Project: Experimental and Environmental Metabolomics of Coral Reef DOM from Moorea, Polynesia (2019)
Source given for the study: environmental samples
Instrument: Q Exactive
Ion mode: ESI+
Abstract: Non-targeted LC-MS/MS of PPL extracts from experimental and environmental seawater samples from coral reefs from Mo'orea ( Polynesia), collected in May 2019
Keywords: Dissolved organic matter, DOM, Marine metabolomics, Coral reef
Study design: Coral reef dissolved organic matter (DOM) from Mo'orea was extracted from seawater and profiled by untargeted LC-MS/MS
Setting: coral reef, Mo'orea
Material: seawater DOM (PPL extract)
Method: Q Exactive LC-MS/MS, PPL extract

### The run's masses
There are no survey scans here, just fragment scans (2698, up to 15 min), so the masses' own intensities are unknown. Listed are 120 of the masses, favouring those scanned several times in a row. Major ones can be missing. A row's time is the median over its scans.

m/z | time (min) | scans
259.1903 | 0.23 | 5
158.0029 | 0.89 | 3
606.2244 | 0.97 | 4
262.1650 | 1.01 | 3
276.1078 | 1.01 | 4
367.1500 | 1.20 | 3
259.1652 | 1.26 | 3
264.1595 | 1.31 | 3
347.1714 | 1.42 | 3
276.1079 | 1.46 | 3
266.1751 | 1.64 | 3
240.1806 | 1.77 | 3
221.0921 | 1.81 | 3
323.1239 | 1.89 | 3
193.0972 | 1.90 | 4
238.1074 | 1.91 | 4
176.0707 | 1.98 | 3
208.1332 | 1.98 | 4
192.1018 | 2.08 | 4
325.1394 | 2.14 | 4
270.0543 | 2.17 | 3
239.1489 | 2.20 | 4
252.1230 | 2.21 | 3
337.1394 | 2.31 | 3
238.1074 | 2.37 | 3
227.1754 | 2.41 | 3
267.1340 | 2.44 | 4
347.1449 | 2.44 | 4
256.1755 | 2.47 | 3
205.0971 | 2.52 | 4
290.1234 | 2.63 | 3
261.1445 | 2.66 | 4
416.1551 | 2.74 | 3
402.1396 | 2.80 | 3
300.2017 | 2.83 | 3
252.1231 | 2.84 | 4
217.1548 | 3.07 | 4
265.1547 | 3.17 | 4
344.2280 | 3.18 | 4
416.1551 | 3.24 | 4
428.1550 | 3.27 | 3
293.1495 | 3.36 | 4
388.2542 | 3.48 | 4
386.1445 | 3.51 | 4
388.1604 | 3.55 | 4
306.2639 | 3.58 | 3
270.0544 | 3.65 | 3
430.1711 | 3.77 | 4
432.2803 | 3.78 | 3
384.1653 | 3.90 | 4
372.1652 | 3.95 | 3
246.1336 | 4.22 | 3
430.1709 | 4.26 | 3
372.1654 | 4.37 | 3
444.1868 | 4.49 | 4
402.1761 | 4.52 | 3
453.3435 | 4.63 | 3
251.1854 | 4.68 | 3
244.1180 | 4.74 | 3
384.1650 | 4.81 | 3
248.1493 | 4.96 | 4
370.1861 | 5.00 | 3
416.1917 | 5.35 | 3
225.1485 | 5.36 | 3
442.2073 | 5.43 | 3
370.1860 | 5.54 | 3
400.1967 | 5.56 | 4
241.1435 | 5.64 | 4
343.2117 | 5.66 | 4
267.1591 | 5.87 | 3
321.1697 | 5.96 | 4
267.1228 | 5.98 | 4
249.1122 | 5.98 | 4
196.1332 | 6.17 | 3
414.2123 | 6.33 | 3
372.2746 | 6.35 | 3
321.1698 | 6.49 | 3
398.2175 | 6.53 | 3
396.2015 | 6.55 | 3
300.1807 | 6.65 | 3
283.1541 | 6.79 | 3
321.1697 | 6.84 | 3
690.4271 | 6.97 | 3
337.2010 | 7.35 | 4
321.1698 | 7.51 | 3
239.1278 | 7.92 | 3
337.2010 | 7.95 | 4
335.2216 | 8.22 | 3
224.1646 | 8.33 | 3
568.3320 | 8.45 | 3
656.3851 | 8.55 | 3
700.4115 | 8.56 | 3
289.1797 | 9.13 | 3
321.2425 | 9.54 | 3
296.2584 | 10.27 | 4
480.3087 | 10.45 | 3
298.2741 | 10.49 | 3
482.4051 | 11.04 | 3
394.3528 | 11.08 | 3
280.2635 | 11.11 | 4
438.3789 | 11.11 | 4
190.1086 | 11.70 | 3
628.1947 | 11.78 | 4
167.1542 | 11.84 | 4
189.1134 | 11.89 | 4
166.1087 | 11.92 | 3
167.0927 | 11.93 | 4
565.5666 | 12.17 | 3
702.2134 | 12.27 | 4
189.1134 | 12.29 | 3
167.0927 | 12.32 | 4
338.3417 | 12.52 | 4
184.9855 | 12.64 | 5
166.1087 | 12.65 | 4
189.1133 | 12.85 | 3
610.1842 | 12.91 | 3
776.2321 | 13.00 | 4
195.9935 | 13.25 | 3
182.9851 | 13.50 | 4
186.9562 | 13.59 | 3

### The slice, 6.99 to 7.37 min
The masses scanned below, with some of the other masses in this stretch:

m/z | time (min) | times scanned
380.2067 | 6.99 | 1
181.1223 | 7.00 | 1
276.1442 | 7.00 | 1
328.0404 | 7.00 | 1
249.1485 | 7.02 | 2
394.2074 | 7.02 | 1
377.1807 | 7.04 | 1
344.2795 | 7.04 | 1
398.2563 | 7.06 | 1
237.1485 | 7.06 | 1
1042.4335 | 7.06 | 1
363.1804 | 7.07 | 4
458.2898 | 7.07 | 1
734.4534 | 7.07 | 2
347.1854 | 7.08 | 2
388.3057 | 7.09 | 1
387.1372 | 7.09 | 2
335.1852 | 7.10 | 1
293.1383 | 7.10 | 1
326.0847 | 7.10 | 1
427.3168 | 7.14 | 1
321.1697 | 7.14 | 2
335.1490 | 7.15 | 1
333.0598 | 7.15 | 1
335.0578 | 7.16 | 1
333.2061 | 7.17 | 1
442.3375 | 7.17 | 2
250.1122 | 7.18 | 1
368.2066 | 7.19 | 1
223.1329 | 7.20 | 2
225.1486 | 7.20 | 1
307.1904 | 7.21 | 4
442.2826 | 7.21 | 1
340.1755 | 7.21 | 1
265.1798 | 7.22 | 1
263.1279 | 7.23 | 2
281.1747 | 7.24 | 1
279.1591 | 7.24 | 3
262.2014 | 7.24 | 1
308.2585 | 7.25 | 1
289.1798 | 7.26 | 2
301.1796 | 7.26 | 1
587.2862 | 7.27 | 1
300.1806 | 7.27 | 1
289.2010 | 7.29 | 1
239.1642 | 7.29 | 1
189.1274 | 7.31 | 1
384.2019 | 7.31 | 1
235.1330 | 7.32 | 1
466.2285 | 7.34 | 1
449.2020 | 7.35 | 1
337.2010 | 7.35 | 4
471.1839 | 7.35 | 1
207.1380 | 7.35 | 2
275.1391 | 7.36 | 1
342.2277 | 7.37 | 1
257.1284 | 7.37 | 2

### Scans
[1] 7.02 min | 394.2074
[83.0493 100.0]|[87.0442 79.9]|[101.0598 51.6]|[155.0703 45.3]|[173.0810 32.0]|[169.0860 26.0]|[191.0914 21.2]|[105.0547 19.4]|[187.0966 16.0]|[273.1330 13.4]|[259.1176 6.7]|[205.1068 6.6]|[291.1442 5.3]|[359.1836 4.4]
Likely formula C17H28O9 ([M+NH4]+, ion C17H32NO9+). (p = 1.00). Likely class: Carboxylic acids and derivatives.
Ranked candidates for C17H28O9 [M+NH4]+:
CCC(O)CC(=O)OC(C)CC(=O)OC(C)CC(=O)OC(C)CC(=O)O (in silico) 0.09
COC(=O)CC(C)OC(=O)CC(C)OC(=O)CC(C)OC(=O)CC(C)O (in silico) 0.03
none of these 0.88
Peak assignments:
291.1442 C13H23O7+
273.1330 C13H21O6+
259.1176 C12H19O6+
205.1068 C9H17O5+
191.0914 C8H15O5+
187.0966 C9H15O4+
173.0810 C8H13O4+
169.0860 C9H13O3+
155.0703 C8H11O3+
105.0547 C4H9O3+
101.0598 C5H9O2+
87.0442 C4H7O2+
83.0493 C5H7O+

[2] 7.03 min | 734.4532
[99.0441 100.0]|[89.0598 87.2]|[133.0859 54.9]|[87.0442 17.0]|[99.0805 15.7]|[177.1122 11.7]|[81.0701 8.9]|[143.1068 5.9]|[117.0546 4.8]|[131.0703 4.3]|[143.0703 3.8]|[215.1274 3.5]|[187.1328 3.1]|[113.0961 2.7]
Likely formula C33H64O16 ([M+NH4]+, ion C33H68NO16+). (p = 0.97).
Peak assignments:
177.1122 C8H17O4+
143.1068 C8H15O2+
133.0859 C6H13O3+
131.0703 C6H11O3+
117.0546 C5H9O3+
99.0805 C6H11O+
99.0441 C5H7O2+
89.0598 C4H9O2+
87.0442 C4H7O2+
81.0701 C6H9+

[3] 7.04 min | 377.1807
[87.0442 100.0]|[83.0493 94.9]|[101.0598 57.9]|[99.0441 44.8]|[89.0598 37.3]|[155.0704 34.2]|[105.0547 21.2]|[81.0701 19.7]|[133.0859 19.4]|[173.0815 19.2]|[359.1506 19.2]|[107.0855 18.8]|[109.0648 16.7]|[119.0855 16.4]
Ion formula C17H29O9+; adduct and structure open. (p = 0.96).
Peak assignments:
173.0815 C8H13O4+
155.0704 C8H11O3+
133.0859 C6H13O3+
119.0855 C9H11+
109.0648 C7H9O+
107.0855 C8H11+
105.0547 C4H9O3+
101.0598 C5H9O2+
99.0441 C5H7O2+
89.0598 C4H9O2+
87.0442 C4H7O2+
83.0493 C5H7O+
81.0701 C6H9+

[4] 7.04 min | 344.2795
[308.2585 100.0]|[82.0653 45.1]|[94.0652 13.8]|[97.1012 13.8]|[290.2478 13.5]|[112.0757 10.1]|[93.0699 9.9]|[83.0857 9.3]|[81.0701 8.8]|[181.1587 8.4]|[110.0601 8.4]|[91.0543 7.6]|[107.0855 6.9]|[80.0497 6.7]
Ion formula C19H38NO4+; adduct and structure open. (p = 0.99).
Peak assignments:
308.2585 C19H34NO2+ (loss of 2 H2O)
290.2478 C19H32NO+ (loss of 3 H2O)
181.1587 C12H21O+
112.0757 C6H10NO+
110.0601 C6H8NO+
107.0855 C8H11+
97.1012 C7H13+
94.0652 C6H8N+
93.0699 C7H9+
91.0543 C7H7+
83.0857 C6H11+
82.0653 C5H8N+
81.0701 C6H9+
80.0497 C5H6N+

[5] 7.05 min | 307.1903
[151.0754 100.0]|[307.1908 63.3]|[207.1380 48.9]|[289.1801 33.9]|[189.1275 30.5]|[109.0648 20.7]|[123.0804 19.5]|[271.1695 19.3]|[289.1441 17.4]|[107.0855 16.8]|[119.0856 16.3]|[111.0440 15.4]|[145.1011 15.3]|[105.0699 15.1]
Ion formula C18H27O4+; adduct and structure open. (p = 1.00).
Peak assignments:
307.1908 precursor
289.1801 C18H25O3+ (loss of H2O)
271.1695 C18H23O2+ (loss of 2 H2O)
207.1380 C13H19O2+
189.1275 C13H17O+
151.0754 C9H11O2+
145.1011 C11H13+
123.0804 C8H11O+
119.0856 C9H11+
111.0440 C6H7O2+
109.0648 C7H9O+
107.0855 C8H11+
105.0699 C8H9+

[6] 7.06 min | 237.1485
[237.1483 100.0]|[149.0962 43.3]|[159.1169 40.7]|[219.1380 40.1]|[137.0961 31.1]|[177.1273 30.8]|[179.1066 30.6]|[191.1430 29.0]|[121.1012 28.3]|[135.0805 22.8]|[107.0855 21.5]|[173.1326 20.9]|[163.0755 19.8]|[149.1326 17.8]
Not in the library, but it fragments like Damsin (C=C1C(=O)OC2C1CCC(C)C1CCC(=O)C12C) offset by -12.0000 = -C. That gives C14H20O3 ([M+H]+). The scaffold is a hypothesis.
Peak assignments:
237.1483 precursor
219.1380 C14H19O2+ (loss of H2O)
191.1430 C13H19O+ (loss of CH2O2)
179.1066 C11H15O2+ (loss of C3H6O)
177.1273 C12H17O+ (loss of C2H4O2)
173.1326 C13H17+ (loss of CH2O2 + H2O)
163.0755 C10H11O2+ (loss of C4H10O)
159.1169 C12H15+ (loss of C2H6O3)
149.1326 C11H17+ (loss of C3H4O3)
149.0962 C10H13O+ (loss of C4H8O2)
137.0961 C9H13O+
135.0805 C9H11O+
107.0855 C8H11+

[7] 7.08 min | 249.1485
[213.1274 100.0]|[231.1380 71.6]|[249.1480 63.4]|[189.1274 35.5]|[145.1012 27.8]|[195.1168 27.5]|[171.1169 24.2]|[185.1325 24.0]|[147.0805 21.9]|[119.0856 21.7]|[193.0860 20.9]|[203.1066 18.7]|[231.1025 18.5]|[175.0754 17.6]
Likely formula C15H20O3 ([M+H]+, ion C15H21O3+). (p = 0.98).
Peak assignments:
249.1480 precursor
231.1380 C15H19O2+ (loss of H2O)
213.1274 C15H17O+ (loss of 2 H2O)
203.1066 C13H15O2+ (loss of C2H6O)
195.1168 C15H15+ (loss of 3 H2O)
193.0860 C11H13O3+ (loss of C4H8)
189.1274 C13H17O+ (loss of C2H4O2)
185.1325 C14H17+ (loss of CH2O2 + H2O)
175.0754 C11H11O2+ (loss of C4H10O)
171.1169 C13H15+ (loss of C2H6O3)
147.0805 C10H11O+
145.1012 C11H13+
119.0856 C9H11+

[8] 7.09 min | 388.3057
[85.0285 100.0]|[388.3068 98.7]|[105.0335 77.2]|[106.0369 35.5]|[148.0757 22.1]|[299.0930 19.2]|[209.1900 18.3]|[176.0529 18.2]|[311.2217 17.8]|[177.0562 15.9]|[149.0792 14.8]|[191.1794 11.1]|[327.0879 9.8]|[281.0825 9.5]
Level 3: CAR 14:0;O | C21H41NO5 | [M+H]+. The places of the oxygens and of any double bond are not determined.
Peak assignments:
388.3068 precursor
311.2217 C18H31O4+
209.1900 C14H25O+
191.1794 C14H23+
148.0757 C9H10NO+
105.0335 C7H5O+
85.0285 C4H5O2+

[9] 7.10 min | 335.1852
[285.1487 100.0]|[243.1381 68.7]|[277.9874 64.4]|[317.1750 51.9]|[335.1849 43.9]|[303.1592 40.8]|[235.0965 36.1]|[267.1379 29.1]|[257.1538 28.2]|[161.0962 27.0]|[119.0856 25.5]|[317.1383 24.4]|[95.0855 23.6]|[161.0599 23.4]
Ion formula C19H27O5+; adduct and structure open. (p = 1.00).
Peak assignments:
335.1849 precursor
317.1750 C19H25O4+ (loss of H2O)
303.1592 C18H23O4+ (loss of CH4O)
285.1487 C18H21O3+
267.1379 C18H19O2+
257.1538 C17H21O2+ (loss of C2H6O3)
243.1381 C16H19O2+ (loss of C3H8O3)
235.0965 C13H15O4+
161.0962 C11H13O+
161.0599 C10H9O2+
119.0856 C9H11+
95.0855 C7H11+

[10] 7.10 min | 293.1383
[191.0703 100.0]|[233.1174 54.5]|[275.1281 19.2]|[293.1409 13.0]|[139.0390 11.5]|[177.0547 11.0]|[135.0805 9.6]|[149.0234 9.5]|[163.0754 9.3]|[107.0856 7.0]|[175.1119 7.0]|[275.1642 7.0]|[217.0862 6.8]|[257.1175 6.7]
Ion formula C16H21O5+; adduct and structure open. (p = 0.98).
Peak assignments:
293.1409 precursor
275.1281 C16H19O4+ (loss of H2O)
257.1175 C16H17O3+ (loss of 2 H2O)
233.1174 C14H17O3+ (loss of C2H4O2)
217.0862 C13H13O3+ (loss of C3H8O2)
191.0703 C11H11O3+
177.0547 C10H9O3+
175.1119 C12H15O+
163.0754 C10H11O2+
149.0234 C8H5O3+
139.0390 C7H7O3+
135.0805 C9H11O+
107.0856 C8H11+

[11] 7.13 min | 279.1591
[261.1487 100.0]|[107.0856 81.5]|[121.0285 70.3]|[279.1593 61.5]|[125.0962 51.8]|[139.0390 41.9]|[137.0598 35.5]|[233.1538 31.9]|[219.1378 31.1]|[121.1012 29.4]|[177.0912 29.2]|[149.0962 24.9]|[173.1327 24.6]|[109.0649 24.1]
Ion formula C16H23O4+; adduct and structure open. (p = 1.00).
Peak assignments:
279.1593 precursor
261.1487 C16H21O3+ (loss of H2O)
233.1538 C15H21O2+ (loss of CH2O2)
219.1378 C14H19O2+ (loss of C2H4O2)
177.0912 C11H13O2+
173.1327 C13H17+
149.0962 C10H13O+
139.0390 C7H7O3+
137.0598 C8H9O2+
125.0962 C8H13O+
121.0285 C7H5O2+
109.0649 C7H9O+
107.0856 C8H11+

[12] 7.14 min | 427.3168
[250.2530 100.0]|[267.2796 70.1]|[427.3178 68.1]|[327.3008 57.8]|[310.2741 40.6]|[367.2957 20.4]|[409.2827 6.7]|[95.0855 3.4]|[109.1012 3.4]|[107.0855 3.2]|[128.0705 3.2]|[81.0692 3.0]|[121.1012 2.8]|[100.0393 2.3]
Ion formula probably C23H43N2O5+. (p = 0.77).
Peak assignments:
427.3178 precursor
367.2957 C21H39N2O3+ (loss of C2H4O2)
327.3008 C19H39N2O2+
310.2741 C19H36NO2+
267.2796 C17H35N2+
250.2530 C17H32N+

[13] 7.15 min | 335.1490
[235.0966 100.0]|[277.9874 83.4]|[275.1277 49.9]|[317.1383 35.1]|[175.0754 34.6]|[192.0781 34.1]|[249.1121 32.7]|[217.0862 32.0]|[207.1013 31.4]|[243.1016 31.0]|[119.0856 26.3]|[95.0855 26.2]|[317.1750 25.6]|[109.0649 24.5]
Ion formula C18H23O6+; adduct and structure open. (p = 0.99).
Peak assignments:
317.1383 C18H21O5+ (loss of H2O)
275.1277 C16H19O4+ (loss of C2H4O2)
249.1121 C14H17O4+ (loss of C4H6O2)
243.1016 C15H15O3+ (loss of C3H8O3)
235.0966 C13H15O4+
217.0862 C13H13O3+
207.1013 C12H15O3+
192.0781 C11H12O3+•
175.0754 C11H11O2+
119.0856 C9H11+
109.0649 C7H9O+
95.0855 C7H11+

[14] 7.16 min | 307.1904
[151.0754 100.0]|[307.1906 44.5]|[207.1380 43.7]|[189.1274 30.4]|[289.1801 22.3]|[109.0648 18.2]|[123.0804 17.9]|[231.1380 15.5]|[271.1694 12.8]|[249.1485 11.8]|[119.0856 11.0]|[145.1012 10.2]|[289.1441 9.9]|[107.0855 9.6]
Ion formula C18H27O4+; adduct and structure open. (p = 1.00).
Peak assignments:
307.1906 precursor
289.1801 C18H25O3+ (loss of H2O)
271.1694 C18H23O2+ (loss of 2 H2O)
249.1485 C15H21O3+ (loss of C3H6O)
231.1380 C15H19O2+ (loss of C3H8O2)
207.1380 C13H19O2+
189.1274 C13H17O+
151.0754 C9H11O2+
145.1012 C11H13+
123.0804 C8H11O+
119.0856 C9H11+
109.0648 C7H9O+
107.0855 C8H11+

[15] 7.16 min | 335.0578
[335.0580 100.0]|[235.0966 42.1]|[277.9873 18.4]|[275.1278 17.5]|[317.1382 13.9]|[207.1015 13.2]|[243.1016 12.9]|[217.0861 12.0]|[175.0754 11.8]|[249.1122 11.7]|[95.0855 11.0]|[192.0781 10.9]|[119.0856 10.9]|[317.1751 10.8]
By mass alone: 119.0856 C9H11+, 95.0855 C7H11+.

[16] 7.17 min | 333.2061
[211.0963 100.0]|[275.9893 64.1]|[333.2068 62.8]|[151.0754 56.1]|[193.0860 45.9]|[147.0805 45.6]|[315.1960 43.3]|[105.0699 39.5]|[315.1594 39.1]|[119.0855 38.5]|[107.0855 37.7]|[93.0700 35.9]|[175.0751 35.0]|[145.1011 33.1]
Ion formula C20H29O4+; adduct and structure open. (p = 1.00).
Peak assignments:
333.2068 precursor
315.1960 C20H27O3+ (loss of H2O)
211.0963 C11H15O4+
193.0860 C11H13O3+
175.0751 C11H11O2+
151.0754 C9H11O2+
147.0805 C10H11O+
145.1011 C11H13+
119.0855 C9H11+
107.0855 C8H11+
105.0699 C8H9+
93.0700 C7H9+

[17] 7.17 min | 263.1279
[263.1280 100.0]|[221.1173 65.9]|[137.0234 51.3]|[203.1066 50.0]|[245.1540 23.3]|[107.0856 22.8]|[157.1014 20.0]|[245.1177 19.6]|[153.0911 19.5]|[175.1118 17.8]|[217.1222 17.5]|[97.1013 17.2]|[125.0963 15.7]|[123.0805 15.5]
Ion formula C15H19O4+; adduct and structure open. (p = 1.00).
Peak assignments:
263.1280 precursor
245.1177 C15H17O3+ (loss of H2O)
221.1173 C13H17O3+ (loss of C2H2O)
217.1222 C14H17O2+ (loss of CH2O2)
203.1066 C13H15O2+ (loss of C2H4O2)
175.1118 C12H15O+ (loss of C3H4O3)
157.1014 C12H13+
153.0911 C9H13O2+
137.0234 C7H5O3+
125.0963 C8H13O+
123.0805 C8H11O+
107.0856 C8H11+
97.1013 C7H13+

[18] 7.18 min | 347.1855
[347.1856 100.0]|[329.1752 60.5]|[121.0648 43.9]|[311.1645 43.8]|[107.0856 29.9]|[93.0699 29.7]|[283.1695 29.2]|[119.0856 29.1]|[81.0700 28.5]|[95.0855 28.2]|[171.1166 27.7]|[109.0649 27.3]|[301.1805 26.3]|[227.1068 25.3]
Ion formula C20H27O5+; adduct and structure open. (p = 1.00).
Peak assignments:
347.1856 precursor
329.1752 C20H25O4+ (loss of H2O)
311.1645 C20H23O3+ (loss of 2 H2O)
301.1805 C19H25O3+ (loss of CH2O2)
283.1695 C19H23O2+ (loss of CH2O2 + H2O)
227.1068 C15H15O2+
171.1166 C13H15+
121.0648 C8H9O+
119.0856 C9H11+
109.0649 C7H9O+
107.0856 C8H11+
95.0855 C7H11+
93.0699 C7H9+
81.0700 C6H9+

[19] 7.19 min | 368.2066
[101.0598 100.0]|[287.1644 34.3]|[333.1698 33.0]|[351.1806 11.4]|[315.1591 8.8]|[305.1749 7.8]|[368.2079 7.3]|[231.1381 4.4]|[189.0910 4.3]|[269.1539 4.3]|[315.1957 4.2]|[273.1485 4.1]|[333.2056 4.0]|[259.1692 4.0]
Likely formula C19H26O6 ([M+NH4]+, ion C19H30NO6+). (p = 0.91).
Peak assignments:
368.2079 precursor
351.1806 C19H27O6+ (loss of NH3)
333.1698 C19H25O5+ (loss of H2O + NH3)
315.1591 C19H23O4+ (loss of 2 H2O + NH3)
305.1749 C18H25O4+ (loss of CH5NO2)
287.1644 C18H23O3+
273.1485 C17H21O3+
269.1539 C18H21O2+
231.1381 C15H19O2+
189.0910 C12H13O2+
101.0598 C5H9O2+

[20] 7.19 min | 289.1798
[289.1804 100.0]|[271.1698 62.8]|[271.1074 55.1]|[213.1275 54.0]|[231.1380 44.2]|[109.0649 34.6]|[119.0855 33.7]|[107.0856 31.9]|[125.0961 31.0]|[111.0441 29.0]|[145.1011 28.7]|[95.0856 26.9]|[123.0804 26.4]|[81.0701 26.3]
Ion formula C18H25O3+; adduct and structure open. (p = 0.99).
Peak assignments:
289.1804 precursor
271.1698 C18H23O2+ (loss of H2O)
231.1380 C15H19O2+ (loss of C3H6O)
213.1275 C15H17O+ (loss of C3H8O2)
145.1011 C11H13+
125.0961 C8H13O+
123.0804 C8H11O+
119.0855 C9H11+
111.0441 C6H7O2+
109.0649 C7H9O+
107.0856 C8H11+
95.0856 C7H11+
81.0701 C6H9+

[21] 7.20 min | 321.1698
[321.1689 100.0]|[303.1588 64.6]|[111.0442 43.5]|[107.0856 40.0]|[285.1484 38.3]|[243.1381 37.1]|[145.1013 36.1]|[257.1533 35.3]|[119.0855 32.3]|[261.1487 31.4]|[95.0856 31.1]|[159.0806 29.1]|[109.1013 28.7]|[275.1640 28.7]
Ion formula C18H25O5+; adduct and structure open. (p = 0.99).
Peak assignments:
321.1689 precursor
303.1588 C18H23O4+ (loss of H2O)
285.1484 C18H21O3+ (loss of 2 H2O)
275.1640 C17H23O3+ (loss of CH2O2)
261.1487 C16H21O3+ (loss of C2H4O2)
257.1533 C17H21O2+ (loss of CH2O2 + H2O)
243.1381 C16H19O2+ (loss of C2H6O3)
159.0806 C11H11O+
145.1013 C11H13+
119.0855 C9H11+
111.0442 C6H7O2+
109.1013 C8H13+
107.0856 C8H11+
95.0856 C7H11+

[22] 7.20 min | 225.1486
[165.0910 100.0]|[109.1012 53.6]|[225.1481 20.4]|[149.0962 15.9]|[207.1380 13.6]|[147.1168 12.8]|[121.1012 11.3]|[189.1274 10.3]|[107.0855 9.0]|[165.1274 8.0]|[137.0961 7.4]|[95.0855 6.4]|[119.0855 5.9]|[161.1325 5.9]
Likely formula C13H20O3 ([M+H]+, ion C13H21O3+). (p = 0.89).
Peak assignments:
225.1481 precursor
207.1380 C13H19O2+ (loss of H2O)
189.1274 C13H17O+ (loss of 2 H2O)
165.1274 C11H17O+ (loss of C2H4O2)
165.0910 C10H13O2+ (loss of C3H8O)
161.1325 C12H17+ (loss of CH2O2 + H2O)
149.0962 C10H13O+ (loss of C3H8O2)
147.1168 C11H15+ (loss of C2H6O3)
137.0961 C9H13O+ (loss of C4H8O2)
119.0855 C9H11+
109.1012 C8H13+
107.0855 C8H11+
95.0855 C7H11+

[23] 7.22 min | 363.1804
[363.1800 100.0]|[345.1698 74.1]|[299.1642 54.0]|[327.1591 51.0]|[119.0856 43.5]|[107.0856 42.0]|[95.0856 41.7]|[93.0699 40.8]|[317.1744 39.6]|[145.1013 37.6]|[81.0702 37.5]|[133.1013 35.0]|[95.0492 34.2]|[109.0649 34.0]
Likely formula C20H26O6 ([M+H]+, ion C20H27O6+). (p = 0.91).
Peak assignments:
363.1800 precursor
345.1698 C20H25O5+ (loss of H2O)
327.1591 C20H23O4+ (loss of 2 H2O)
317.1744 C19H25O4+ (loss of CH2O2)
299.1642 C19H23O3+ (loss of CH2O2 + H2O)
145.1013 C11H13+
133.1013 C10H13+
119.0856 C9H11+
109.0649 C7H9O+
107.0856 C8H11+
95.0856 C7H11+
95.0492 C6H7O+
93.0699 C7H9+
81.0702 C6H9+

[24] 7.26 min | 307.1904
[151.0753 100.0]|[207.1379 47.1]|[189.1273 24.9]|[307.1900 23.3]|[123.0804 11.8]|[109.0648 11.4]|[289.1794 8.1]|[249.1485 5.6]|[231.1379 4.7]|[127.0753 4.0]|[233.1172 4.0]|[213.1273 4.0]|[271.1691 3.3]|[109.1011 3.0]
Ion formula C18H27O4+; adduct and structure open. (p = 1.00).
Peak assignments:
307.1900 precursor
289.1794 C18H25O3+ (loss of H2O)
249.1485 C15H21O3+ (loss of C3H6O)
231.1379 C15H19O2+ (loss of C3H8O2)
207.1379 C13H19O2+
189.1273 C13H17O+
151.0753 C9H11O2+
123.0804 C8H11O+
109.0648 C7H9O+

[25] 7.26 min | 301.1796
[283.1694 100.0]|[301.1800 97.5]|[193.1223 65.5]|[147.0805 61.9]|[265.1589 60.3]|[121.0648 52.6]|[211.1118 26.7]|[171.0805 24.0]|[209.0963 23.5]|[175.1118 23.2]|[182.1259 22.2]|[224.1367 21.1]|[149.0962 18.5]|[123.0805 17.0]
Ion formula C19H25O3+; adduct and structure open. (p = 1.00). Likely class: Steroids and steroid derivatives.
Peak assignments:
301.1800 precursor
283.1694 C19H23O2+ (loss of H2O)
265.1589 C19H21O+ (loss of 2 H2O)
211.1118 C15H15O+ (loss of C4H10O2)
193.1223 C12H17O2+
175.1118 C12H15O+
171.0805 C12H11O+
149.0962 C10H13O+
147.0805 C10H11O+
123.0805 C8H11O+
121.0648 C8H9O+

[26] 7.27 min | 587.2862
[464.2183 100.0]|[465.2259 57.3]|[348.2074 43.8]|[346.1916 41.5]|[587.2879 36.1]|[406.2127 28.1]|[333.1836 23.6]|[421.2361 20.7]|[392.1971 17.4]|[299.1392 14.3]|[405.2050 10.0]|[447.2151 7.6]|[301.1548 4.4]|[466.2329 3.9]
Likely formula C33H38N4O6 ([M+H]+, ion C33H39N4O6+). (p = 0.98). Likely class: Tetrapyrroles and derivatives.
Ranked candidates for C33H38N4O6 [M+H]+:
C=CC1=C(C)C(Cc2[nH]c(C=c3[nH]c(=CC4=NC(=O)C(C)C4=CC)c(C)c3CCC(=O)O)c(CCC(=O)O)c2C)NC1=O 0.46
none of these 0.54
Peak assignments:
587.2879 precursor
465.2259 C26H31N3O5+•
464.2183 C26H30N3O5+
421.2361 C25H31N3O3+•
406.2127 C24H28N3O3+
392.1971 C23H26N3O3+
348.2074 C22H26N3O+
346.1916 C22H24N3O+
333.1836 C21H23N3O+•
301.1548 C17H21N2O3+
299.1392 C17H19N2O3+

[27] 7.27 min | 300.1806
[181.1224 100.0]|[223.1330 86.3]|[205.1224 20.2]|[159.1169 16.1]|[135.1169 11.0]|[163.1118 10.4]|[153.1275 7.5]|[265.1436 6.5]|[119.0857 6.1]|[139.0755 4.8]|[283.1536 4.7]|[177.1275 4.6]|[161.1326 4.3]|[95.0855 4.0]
Likely formula C15H22O5 ([M+NH4]+, ion C15H26NO5+). (p = 0.99).
Peak assignments:
283.1536 C15H23O5+ (loss of NH3)
265.1436 C15H21O4+ (loss of H2O + NH3)
223.1330 C13H19O3+ (loss of C2H7NO2)
205.1224 C13H17O2+
181.1224 C11H17O2+
177.1275 C12H17O+
163.1118 C11H15O+
161.1326 C12H17+
159.1169 C12H15+
153.1275 C10H17O+
139.0755 C8H11O2+
135.1169 C10H15+
119.0857 C9H11+

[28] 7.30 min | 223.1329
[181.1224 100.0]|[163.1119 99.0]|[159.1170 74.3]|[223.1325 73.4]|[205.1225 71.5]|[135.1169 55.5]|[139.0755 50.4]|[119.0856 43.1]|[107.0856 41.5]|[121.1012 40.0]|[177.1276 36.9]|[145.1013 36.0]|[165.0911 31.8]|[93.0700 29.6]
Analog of Terrecyclic Acid (C=C1C(=O)CC2C3CCC(C(=O)O)C12CC3(C)C); mass difference -26.0157, -C2H2. That gives C13H18O3 ([M+H]+). Treat the relationship as a lead only.
Peak assignments:
223.1325 precursor
205.1225 C13H17O2+ (loss of H2O)
181.1224 C11H17O2+ (loss of C2H2O)
177.1276 C12H17O+ (loss of CH2O2)
165.0911 C10H13O2+ (loss of C3H6O)
163.1119 C11H15O+ (loss of C2H4O2)
159.1170 C12H15+ (loss of CH2O2 + H2O)
145.1013 C11H13+ (loss of C2H6O3)
139.0755 C8H11O2+ (loss of C5H8O)
135.1169 C10H15+ (loss of C3H4O3)
119.0856 C9H11+
107.0856 C8H11+
93.0700 C7H9+

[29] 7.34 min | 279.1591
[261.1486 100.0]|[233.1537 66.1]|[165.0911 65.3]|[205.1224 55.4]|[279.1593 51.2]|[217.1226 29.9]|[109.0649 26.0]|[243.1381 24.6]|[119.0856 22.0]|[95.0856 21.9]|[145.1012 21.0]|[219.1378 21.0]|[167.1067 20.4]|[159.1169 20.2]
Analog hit: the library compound | CC(C(=O)O)=C1CCC2(C)CCC(=O)C(C)C2C1=O | [M+H]+ | delta +14.0157 | +CH2. Formula C16H22O4, [M+H]+. Treat the relationship as a lead only.
Peak assignments:
279.1593 precursor
261.1486 C16H21O3+ (loss of H2O)
243.1381 C16H19O2+ (loss of 2 H2O)
233.1537 C15H21O2+ (loss of CH2O2)
219.1378 C14H19O2+ (loss of C2H4O2)
205.1224 C13H17O2+ (loss of C3H6O2)
165.0911 C10H13O2+
159.1169 C12H15+
145.1012 C11H13+
119.0856 C9H11+
109.0649 C7H9O+
95.0856 C7H11+

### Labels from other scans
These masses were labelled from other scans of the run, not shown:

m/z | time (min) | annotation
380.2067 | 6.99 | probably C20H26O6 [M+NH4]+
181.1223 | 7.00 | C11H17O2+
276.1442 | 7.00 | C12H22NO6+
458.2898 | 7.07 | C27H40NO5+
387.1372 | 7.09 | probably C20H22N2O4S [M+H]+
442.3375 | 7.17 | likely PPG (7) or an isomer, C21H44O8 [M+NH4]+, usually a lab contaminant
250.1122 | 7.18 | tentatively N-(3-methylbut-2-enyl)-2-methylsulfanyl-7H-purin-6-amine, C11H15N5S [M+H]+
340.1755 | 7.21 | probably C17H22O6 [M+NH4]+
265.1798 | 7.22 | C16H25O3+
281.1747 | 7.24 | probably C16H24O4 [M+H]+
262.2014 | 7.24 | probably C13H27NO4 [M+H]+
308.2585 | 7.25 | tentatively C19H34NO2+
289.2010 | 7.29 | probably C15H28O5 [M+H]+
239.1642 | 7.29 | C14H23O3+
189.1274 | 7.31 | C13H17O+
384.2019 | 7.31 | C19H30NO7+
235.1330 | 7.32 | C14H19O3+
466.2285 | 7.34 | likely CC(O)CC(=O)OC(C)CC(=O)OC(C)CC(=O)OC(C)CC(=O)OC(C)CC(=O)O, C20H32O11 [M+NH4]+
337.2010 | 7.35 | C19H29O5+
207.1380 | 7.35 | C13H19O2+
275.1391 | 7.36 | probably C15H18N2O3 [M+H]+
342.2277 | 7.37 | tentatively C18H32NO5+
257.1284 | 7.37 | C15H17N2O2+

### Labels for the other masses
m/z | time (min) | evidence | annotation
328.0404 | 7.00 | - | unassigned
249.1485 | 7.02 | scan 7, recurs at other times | probably C15H20O3 [M+H]+ (perhaps background, or a peak's tail)
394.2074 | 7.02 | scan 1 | probably C17H28O9 [M+NH4]+
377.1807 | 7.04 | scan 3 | C17H29O9+
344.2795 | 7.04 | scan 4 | C19H38NO4+
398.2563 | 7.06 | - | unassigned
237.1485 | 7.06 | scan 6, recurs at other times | probably C14H20O3 [M+H]+ (perhaps background, or a peak's tail)
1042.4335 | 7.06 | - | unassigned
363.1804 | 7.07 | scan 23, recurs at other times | probably C20H26O6 [M+H]+ (perhaps background, or a peak's tail)
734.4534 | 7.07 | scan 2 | probably C33H64O16 [M+NH4]+, in a PEG-type series, so probably a contaminant
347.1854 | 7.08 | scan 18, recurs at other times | C20H27O5+ (perhaps background, or a peak's tail)
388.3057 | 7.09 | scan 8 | CAR 14:0;O, C21H41NO5 [M+H]+
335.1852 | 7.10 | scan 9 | C19H27O5+
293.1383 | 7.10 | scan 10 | C16H21O5+
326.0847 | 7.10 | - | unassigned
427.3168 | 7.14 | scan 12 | tentatively C23H43N2O5+
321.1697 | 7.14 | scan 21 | C18H25O5+
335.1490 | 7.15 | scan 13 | C18H23O6+
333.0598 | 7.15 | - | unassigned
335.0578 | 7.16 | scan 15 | unassigned
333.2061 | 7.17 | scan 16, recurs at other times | C20H29O4+ (perhaps background, or a peak's tail)
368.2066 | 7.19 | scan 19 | probably C19H26O6 [M+NH4]+
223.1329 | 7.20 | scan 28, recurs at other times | probably C13H18O3 [M+H]+ (perhaps background, or a peak's tail)
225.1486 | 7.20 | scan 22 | probably C13H20O3 [M+H]+
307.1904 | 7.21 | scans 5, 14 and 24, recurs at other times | C18H27O4+ (perhaps background, or a peak's tail)
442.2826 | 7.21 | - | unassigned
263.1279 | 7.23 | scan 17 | C15H19O4+
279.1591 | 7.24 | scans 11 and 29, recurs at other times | probably C16H22O4 [M+H]+ (perhaps background, or a peak's tail)
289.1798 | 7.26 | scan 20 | C18H25O3+
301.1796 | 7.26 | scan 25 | C19H25O3+
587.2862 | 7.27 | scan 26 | probably C33H38N4O6 [M+H]+
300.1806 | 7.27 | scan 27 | probably C15H22O5 [M+NH4]+
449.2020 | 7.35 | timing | probably [M+H]+ of the molecule that gives 466.2285 (C20H32O11)
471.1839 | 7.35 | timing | probably [M+Na]+ of the molecule that gives 466.2285 (C20H32O11)

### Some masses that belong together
- At 7.34 min, 3 masses probably come from one molecule, likely CC(O)CC(=O)OC(C)CC(=O)OC(C)CC(=O)OC(C)CC(=O)OC(C)CC(=O)O (C20H32O11): 466.2285 [M+NH4]+, 449.2020 [M+H]+ and 471.1839 [M+Na]+.